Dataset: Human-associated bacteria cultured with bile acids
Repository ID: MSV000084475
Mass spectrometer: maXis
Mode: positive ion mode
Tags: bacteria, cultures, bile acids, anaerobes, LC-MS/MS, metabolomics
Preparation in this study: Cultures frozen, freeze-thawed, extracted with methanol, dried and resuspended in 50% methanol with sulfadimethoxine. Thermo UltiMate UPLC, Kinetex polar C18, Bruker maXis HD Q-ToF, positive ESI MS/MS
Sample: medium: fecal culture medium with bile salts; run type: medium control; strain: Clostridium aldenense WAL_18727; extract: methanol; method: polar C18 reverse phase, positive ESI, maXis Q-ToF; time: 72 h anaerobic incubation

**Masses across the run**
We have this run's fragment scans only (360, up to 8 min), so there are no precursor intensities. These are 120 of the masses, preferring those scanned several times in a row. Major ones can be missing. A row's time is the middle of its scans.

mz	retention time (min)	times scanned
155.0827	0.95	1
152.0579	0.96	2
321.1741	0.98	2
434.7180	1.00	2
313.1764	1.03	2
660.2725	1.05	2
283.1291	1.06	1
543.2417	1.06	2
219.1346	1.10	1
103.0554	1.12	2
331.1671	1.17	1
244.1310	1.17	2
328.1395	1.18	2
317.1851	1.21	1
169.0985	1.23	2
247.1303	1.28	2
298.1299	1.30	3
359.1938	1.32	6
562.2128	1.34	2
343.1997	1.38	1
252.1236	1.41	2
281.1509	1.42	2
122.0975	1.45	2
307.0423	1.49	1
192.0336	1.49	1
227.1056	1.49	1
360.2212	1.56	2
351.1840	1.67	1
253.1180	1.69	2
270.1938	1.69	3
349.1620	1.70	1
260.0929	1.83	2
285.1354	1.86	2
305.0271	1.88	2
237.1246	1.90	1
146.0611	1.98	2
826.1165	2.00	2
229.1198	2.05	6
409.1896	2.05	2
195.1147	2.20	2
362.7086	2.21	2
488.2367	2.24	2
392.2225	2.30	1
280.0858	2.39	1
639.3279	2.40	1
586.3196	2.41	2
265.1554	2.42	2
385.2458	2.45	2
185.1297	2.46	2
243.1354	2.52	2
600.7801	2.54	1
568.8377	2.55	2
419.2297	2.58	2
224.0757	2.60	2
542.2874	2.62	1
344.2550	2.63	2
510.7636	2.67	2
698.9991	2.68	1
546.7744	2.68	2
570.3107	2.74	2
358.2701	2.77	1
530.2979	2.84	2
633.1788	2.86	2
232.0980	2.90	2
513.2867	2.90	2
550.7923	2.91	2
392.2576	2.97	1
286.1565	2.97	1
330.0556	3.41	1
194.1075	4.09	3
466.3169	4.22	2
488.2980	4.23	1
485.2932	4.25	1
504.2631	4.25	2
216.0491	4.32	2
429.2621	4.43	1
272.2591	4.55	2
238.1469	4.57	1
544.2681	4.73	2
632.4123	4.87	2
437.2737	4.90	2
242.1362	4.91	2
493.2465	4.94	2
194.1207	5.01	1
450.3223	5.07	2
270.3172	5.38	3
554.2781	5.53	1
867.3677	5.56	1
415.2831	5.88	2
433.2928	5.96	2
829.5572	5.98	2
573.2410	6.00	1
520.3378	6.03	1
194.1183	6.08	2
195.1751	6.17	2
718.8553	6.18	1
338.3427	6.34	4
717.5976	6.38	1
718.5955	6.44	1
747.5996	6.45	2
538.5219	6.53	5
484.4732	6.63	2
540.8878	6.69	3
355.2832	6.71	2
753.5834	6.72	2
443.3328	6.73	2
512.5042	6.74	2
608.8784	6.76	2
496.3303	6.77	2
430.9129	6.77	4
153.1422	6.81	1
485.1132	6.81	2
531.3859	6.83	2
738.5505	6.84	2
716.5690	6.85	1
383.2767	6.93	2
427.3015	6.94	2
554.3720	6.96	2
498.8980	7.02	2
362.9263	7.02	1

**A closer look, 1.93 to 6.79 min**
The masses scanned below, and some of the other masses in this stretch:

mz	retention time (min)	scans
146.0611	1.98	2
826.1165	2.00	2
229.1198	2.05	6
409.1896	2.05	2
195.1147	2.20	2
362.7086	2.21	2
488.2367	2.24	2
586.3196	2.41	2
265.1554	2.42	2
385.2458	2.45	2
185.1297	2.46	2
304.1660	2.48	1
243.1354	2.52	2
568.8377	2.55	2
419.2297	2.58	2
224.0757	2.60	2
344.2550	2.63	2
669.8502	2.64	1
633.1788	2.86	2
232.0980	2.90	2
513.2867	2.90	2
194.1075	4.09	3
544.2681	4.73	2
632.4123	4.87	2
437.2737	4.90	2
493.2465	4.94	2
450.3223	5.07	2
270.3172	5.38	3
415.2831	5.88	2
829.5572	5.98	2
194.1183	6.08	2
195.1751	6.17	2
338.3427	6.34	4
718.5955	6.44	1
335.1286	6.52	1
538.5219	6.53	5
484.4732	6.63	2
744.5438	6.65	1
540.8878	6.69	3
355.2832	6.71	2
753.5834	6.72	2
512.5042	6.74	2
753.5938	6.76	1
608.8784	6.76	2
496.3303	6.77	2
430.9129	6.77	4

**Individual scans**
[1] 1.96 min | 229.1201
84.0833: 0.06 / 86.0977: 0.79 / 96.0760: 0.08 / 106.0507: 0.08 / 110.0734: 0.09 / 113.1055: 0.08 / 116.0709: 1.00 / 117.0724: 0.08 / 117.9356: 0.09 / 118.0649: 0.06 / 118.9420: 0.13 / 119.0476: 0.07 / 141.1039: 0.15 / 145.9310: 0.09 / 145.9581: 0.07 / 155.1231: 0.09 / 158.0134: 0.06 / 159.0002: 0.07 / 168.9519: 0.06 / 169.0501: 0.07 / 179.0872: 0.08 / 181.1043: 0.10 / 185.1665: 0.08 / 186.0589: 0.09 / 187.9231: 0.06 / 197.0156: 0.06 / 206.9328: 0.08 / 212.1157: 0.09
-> By mass alone: 116.0709 C5H10NO2+, 106.0507 C3H8NO3+.

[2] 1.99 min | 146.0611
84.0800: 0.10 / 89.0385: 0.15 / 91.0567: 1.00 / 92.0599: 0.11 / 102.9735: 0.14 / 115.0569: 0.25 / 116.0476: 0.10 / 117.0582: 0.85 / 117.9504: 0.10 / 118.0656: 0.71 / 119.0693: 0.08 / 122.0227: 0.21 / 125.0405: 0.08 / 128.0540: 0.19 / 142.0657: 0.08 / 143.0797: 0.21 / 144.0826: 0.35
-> Mass differences fit CO to 118.0656. By mass alone: 118.0656 C8H8N+, 89.0385 C7H5+, 84.0800 C5H10N+.

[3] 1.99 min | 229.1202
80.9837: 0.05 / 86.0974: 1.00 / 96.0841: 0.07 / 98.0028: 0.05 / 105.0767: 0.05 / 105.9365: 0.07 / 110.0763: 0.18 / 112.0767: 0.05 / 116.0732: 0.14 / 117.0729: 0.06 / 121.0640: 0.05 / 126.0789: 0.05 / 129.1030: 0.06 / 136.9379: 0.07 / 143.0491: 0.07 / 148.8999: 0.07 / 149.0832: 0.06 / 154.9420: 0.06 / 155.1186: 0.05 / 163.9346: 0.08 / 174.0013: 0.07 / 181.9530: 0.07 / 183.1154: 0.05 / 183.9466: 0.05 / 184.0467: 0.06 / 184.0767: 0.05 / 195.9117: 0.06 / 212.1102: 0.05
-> By mass alone: 155.1186 C8H15N2O+, 129.1030 C6H13N2O+.

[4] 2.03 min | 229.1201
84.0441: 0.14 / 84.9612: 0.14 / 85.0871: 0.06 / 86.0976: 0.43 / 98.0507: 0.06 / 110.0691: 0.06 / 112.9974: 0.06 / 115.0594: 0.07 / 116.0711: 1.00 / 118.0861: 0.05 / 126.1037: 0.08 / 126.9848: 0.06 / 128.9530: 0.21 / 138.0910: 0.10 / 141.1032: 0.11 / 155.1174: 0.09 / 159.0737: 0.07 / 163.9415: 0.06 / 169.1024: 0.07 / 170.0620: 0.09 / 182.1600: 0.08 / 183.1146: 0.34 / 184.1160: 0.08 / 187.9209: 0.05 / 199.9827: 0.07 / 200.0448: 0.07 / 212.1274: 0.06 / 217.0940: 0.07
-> Mass differences fit CH2O2 to 183.1146. By mass alone: 118.0861 C5H12NO2+, 116.0711 C5H10NO2+.

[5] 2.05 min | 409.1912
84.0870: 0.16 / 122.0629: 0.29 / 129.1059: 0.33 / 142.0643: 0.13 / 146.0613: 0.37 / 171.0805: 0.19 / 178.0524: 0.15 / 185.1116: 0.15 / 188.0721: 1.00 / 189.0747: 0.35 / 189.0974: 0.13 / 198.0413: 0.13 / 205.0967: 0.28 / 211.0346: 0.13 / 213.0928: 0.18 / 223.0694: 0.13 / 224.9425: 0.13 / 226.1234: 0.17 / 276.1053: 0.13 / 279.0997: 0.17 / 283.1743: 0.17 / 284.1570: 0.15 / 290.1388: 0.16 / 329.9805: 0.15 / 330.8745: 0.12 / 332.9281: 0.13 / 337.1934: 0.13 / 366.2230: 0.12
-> Ion formula probably C22H30KN2O3+. A better scan would help confirm this. Some main peaks are unassigned, so the spectrum may be mixed.

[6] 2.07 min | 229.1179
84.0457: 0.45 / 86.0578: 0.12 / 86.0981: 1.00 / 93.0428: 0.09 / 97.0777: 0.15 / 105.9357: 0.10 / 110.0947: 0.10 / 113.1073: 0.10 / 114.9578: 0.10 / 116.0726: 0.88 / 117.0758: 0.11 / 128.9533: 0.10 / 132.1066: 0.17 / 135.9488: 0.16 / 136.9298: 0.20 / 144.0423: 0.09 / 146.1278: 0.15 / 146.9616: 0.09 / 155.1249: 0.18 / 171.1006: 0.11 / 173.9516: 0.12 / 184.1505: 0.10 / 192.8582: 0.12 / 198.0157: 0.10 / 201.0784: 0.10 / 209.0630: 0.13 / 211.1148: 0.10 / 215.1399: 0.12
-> The ion is C10H17N2O4+. A better scan would help confirm this. Some main peaks are unassigned, so the spectrum may be mixed.

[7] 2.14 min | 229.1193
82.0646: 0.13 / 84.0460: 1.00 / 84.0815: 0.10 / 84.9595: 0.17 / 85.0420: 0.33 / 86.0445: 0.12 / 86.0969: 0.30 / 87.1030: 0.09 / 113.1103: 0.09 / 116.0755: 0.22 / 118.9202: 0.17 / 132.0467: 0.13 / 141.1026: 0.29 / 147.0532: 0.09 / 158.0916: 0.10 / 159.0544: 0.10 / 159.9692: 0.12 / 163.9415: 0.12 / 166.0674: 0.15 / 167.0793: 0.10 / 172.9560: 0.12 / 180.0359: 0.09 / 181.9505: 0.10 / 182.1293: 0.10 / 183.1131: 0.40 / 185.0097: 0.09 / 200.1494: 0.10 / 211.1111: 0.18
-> Mass differences fit CH2O2 to 183.1131. The ion is C10H17N2O4+. A better scan would help confirm this. Some main peaks are unassigned, so the spectrum may be mixed.

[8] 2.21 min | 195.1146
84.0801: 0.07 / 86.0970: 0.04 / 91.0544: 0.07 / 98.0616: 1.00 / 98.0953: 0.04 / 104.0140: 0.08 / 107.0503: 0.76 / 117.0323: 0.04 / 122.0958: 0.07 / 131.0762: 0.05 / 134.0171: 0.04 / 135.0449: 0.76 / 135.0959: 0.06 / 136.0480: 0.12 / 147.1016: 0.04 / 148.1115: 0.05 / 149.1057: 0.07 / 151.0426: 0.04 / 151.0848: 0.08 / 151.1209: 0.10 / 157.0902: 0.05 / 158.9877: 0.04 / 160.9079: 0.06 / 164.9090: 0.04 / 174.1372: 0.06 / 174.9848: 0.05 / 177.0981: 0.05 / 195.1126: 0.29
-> Possibly a dimer of the ion at 98.0616. By mass alone: 91.0544 C7H7+.

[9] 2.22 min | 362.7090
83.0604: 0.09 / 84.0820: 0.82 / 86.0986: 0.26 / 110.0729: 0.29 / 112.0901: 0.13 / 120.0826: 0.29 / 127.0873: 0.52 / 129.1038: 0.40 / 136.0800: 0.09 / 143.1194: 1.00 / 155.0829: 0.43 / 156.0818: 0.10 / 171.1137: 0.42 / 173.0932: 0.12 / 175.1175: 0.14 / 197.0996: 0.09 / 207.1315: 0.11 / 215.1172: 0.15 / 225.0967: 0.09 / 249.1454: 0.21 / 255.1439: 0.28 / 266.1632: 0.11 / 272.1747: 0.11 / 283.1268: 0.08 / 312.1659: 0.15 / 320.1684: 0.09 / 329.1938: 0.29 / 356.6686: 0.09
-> By mass alone: 127.0873 C6H11N2O+, 83.0604 C4H7N2+.

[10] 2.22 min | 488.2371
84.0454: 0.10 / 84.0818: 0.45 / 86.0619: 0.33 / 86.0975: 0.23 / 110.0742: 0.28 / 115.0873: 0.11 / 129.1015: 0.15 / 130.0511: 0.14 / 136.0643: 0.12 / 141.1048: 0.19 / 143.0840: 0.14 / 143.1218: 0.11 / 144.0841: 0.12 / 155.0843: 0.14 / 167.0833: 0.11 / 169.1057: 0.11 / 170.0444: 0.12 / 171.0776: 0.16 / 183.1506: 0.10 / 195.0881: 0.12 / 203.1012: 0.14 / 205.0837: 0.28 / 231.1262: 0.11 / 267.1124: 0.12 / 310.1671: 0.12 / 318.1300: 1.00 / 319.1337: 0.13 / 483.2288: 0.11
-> Ion formula probably C20H34N5O9+. A better scan would help confirm this.

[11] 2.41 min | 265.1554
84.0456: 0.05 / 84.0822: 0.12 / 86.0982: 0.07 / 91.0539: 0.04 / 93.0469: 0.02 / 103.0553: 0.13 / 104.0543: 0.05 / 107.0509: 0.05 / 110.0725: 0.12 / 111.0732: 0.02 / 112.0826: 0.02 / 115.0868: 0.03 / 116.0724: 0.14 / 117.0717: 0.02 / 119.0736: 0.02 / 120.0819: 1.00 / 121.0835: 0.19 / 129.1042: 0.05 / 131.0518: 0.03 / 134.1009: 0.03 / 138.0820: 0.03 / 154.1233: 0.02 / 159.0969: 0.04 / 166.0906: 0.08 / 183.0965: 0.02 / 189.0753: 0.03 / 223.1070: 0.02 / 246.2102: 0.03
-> The ion is C14H21N2O3+. A better scan would help confirm this.

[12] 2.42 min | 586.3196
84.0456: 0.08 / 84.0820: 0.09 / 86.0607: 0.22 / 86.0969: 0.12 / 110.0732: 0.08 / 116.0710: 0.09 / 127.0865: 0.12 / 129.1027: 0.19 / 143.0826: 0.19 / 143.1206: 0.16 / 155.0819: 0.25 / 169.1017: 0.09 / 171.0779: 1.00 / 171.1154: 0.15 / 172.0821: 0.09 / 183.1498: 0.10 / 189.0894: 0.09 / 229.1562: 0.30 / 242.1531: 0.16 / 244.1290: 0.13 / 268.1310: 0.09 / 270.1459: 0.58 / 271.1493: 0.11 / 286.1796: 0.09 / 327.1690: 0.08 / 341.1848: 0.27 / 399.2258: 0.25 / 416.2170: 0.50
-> Fragment formulas: 416.2170 C22H30N3O5+, 155.0819 C7H11N2O2+. Ion C25H44N7O9+, likely [M+H]+ of C25H43N7O9; structure open. (p = 0.78)

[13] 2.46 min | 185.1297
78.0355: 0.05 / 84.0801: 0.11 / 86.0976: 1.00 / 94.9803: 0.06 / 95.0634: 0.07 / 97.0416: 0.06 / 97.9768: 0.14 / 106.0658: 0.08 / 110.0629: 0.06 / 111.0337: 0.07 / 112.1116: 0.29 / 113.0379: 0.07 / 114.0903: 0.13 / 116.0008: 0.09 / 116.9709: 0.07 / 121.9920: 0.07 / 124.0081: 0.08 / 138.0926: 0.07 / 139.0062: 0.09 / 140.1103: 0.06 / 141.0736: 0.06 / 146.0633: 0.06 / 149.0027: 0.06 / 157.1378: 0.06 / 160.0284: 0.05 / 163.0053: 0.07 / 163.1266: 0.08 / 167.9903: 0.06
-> The ion is C9H17N2O2+. A better scan would help confirm this.

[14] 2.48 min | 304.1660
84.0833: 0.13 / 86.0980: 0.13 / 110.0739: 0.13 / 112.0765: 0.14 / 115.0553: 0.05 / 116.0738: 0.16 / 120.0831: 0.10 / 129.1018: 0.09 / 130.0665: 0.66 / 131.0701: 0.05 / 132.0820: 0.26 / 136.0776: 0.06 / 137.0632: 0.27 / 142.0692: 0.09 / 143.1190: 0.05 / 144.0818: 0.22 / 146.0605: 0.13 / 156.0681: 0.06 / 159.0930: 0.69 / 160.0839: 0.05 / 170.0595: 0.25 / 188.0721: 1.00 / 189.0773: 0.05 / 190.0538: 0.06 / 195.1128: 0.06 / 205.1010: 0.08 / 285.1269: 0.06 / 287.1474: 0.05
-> The ion is C16H22N3O3+. A better scan would help confirm this.

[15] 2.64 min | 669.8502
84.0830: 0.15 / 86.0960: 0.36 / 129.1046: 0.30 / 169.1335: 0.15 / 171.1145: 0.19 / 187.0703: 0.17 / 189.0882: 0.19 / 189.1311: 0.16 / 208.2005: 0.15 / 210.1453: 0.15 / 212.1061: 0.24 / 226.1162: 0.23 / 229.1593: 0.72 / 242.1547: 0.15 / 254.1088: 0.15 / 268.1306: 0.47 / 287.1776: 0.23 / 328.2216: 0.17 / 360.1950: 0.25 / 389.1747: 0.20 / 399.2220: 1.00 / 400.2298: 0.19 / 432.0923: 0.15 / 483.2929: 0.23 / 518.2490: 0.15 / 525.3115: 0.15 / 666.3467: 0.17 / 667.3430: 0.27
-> By mass alone: 86.0960 C5H12N+.

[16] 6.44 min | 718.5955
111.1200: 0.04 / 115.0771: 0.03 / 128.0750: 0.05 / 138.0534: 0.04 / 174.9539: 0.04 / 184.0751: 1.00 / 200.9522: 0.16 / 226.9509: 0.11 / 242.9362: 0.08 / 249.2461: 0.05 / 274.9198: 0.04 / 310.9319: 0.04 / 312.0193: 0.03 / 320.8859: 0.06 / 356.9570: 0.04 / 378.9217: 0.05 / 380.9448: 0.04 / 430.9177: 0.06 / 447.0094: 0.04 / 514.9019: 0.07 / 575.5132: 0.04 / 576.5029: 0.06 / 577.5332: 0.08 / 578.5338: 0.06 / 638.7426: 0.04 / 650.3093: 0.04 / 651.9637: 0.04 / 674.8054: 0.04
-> A weak lead: SM 35:1;O2, C40H81N2O6P, [M+H]+. The selected precursor is its M+1 isotope peak. (p = 0.50)

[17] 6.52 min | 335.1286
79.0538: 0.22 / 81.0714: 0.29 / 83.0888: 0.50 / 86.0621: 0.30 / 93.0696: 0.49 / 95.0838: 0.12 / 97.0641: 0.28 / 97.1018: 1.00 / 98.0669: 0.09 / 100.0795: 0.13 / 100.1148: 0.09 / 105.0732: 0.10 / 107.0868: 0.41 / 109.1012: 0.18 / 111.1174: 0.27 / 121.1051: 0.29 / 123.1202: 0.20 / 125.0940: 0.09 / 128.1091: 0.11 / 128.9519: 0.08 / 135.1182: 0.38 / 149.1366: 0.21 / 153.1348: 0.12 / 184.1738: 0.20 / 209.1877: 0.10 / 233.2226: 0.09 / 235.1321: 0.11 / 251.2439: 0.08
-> By mass alone: 111.1174 C8H15+, 109.1012 C8H13+, 97.1018 C7H13+, 93.0696 C7H9+, 79.0538 C6H7+.

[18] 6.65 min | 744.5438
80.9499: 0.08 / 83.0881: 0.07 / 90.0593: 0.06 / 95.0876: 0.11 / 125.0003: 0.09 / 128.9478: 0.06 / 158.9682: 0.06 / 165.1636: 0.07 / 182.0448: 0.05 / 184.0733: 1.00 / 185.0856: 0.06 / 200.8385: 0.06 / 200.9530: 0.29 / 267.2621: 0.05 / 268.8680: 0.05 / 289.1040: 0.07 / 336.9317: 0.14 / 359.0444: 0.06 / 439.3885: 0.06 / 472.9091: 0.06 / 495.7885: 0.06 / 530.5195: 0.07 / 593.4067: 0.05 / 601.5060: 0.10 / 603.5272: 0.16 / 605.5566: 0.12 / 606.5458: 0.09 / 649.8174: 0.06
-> Mass differences fit C2H8NO4P to 603.5272. By mass alone: 165.1636 C12H21+.

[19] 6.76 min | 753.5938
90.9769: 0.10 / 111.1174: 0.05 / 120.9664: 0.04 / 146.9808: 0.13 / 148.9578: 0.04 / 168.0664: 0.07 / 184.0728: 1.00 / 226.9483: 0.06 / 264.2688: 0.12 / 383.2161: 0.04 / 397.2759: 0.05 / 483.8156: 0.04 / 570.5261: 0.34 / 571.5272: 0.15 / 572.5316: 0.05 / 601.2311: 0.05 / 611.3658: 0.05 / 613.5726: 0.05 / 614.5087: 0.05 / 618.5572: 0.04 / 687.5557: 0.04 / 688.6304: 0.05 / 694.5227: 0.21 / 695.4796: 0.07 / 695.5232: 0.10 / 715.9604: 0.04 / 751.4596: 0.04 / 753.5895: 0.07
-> Mass differences fit C3H9N to 694.5227. By mass alone: 168.0664 C8H10NO3+.

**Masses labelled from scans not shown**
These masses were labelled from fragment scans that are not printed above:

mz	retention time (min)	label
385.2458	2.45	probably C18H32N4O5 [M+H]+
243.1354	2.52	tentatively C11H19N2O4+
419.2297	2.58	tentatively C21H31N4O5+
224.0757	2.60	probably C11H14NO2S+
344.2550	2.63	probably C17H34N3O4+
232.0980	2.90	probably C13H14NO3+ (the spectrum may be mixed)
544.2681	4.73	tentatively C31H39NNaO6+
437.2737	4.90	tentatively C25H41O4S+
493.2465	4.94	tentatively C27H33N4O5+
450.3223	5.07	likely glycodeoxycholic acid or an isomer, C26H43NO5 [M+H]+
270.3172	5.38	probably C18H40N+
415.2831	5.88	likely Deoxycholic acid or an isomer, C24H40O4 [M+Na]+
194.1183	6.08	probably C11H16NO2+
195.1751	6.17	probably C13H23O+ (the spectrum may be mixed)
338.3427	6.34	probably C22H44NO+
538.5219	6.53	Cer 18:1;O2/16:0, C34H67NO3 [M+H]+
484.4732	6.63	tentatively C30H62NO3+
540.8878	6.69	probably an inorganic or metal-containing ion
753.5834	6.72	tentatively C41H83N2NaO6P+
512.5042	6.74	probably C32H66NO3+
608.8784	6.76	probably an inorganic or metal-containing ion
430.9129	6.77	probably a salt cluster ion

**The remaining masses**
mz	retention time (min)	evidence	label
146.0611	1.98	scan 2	no label
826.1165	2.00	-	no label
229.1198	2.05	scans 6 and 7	probably C10H17N2O4+ (the spectrum may be mixed)
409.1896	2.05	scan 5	tentatively C22H30KN2O3+ (the spectrum may be mixed)
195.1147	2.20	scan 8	no label
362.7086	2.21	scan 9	no label
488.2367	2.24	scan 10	tentatively C20H34N5O9+
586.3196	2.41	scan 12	probably C25H43N7O9 [M+H]+
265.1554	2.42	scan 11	probably C14H21N2O3+
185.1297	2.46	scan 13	probably C9H17N2O2+
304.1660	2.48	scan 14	probably C16H22N3O3+
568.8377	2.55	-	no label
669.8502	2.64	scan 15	no label
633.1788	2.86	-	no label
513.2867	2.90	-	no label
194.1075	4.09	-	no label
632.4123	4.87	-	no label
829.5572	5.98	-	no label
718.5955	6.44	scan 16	perhaps an isotope peak of C40H82N2O6P+
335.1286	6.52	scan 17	no label
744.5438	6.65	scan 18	no label
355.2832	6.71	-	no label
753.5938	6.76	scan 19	no label
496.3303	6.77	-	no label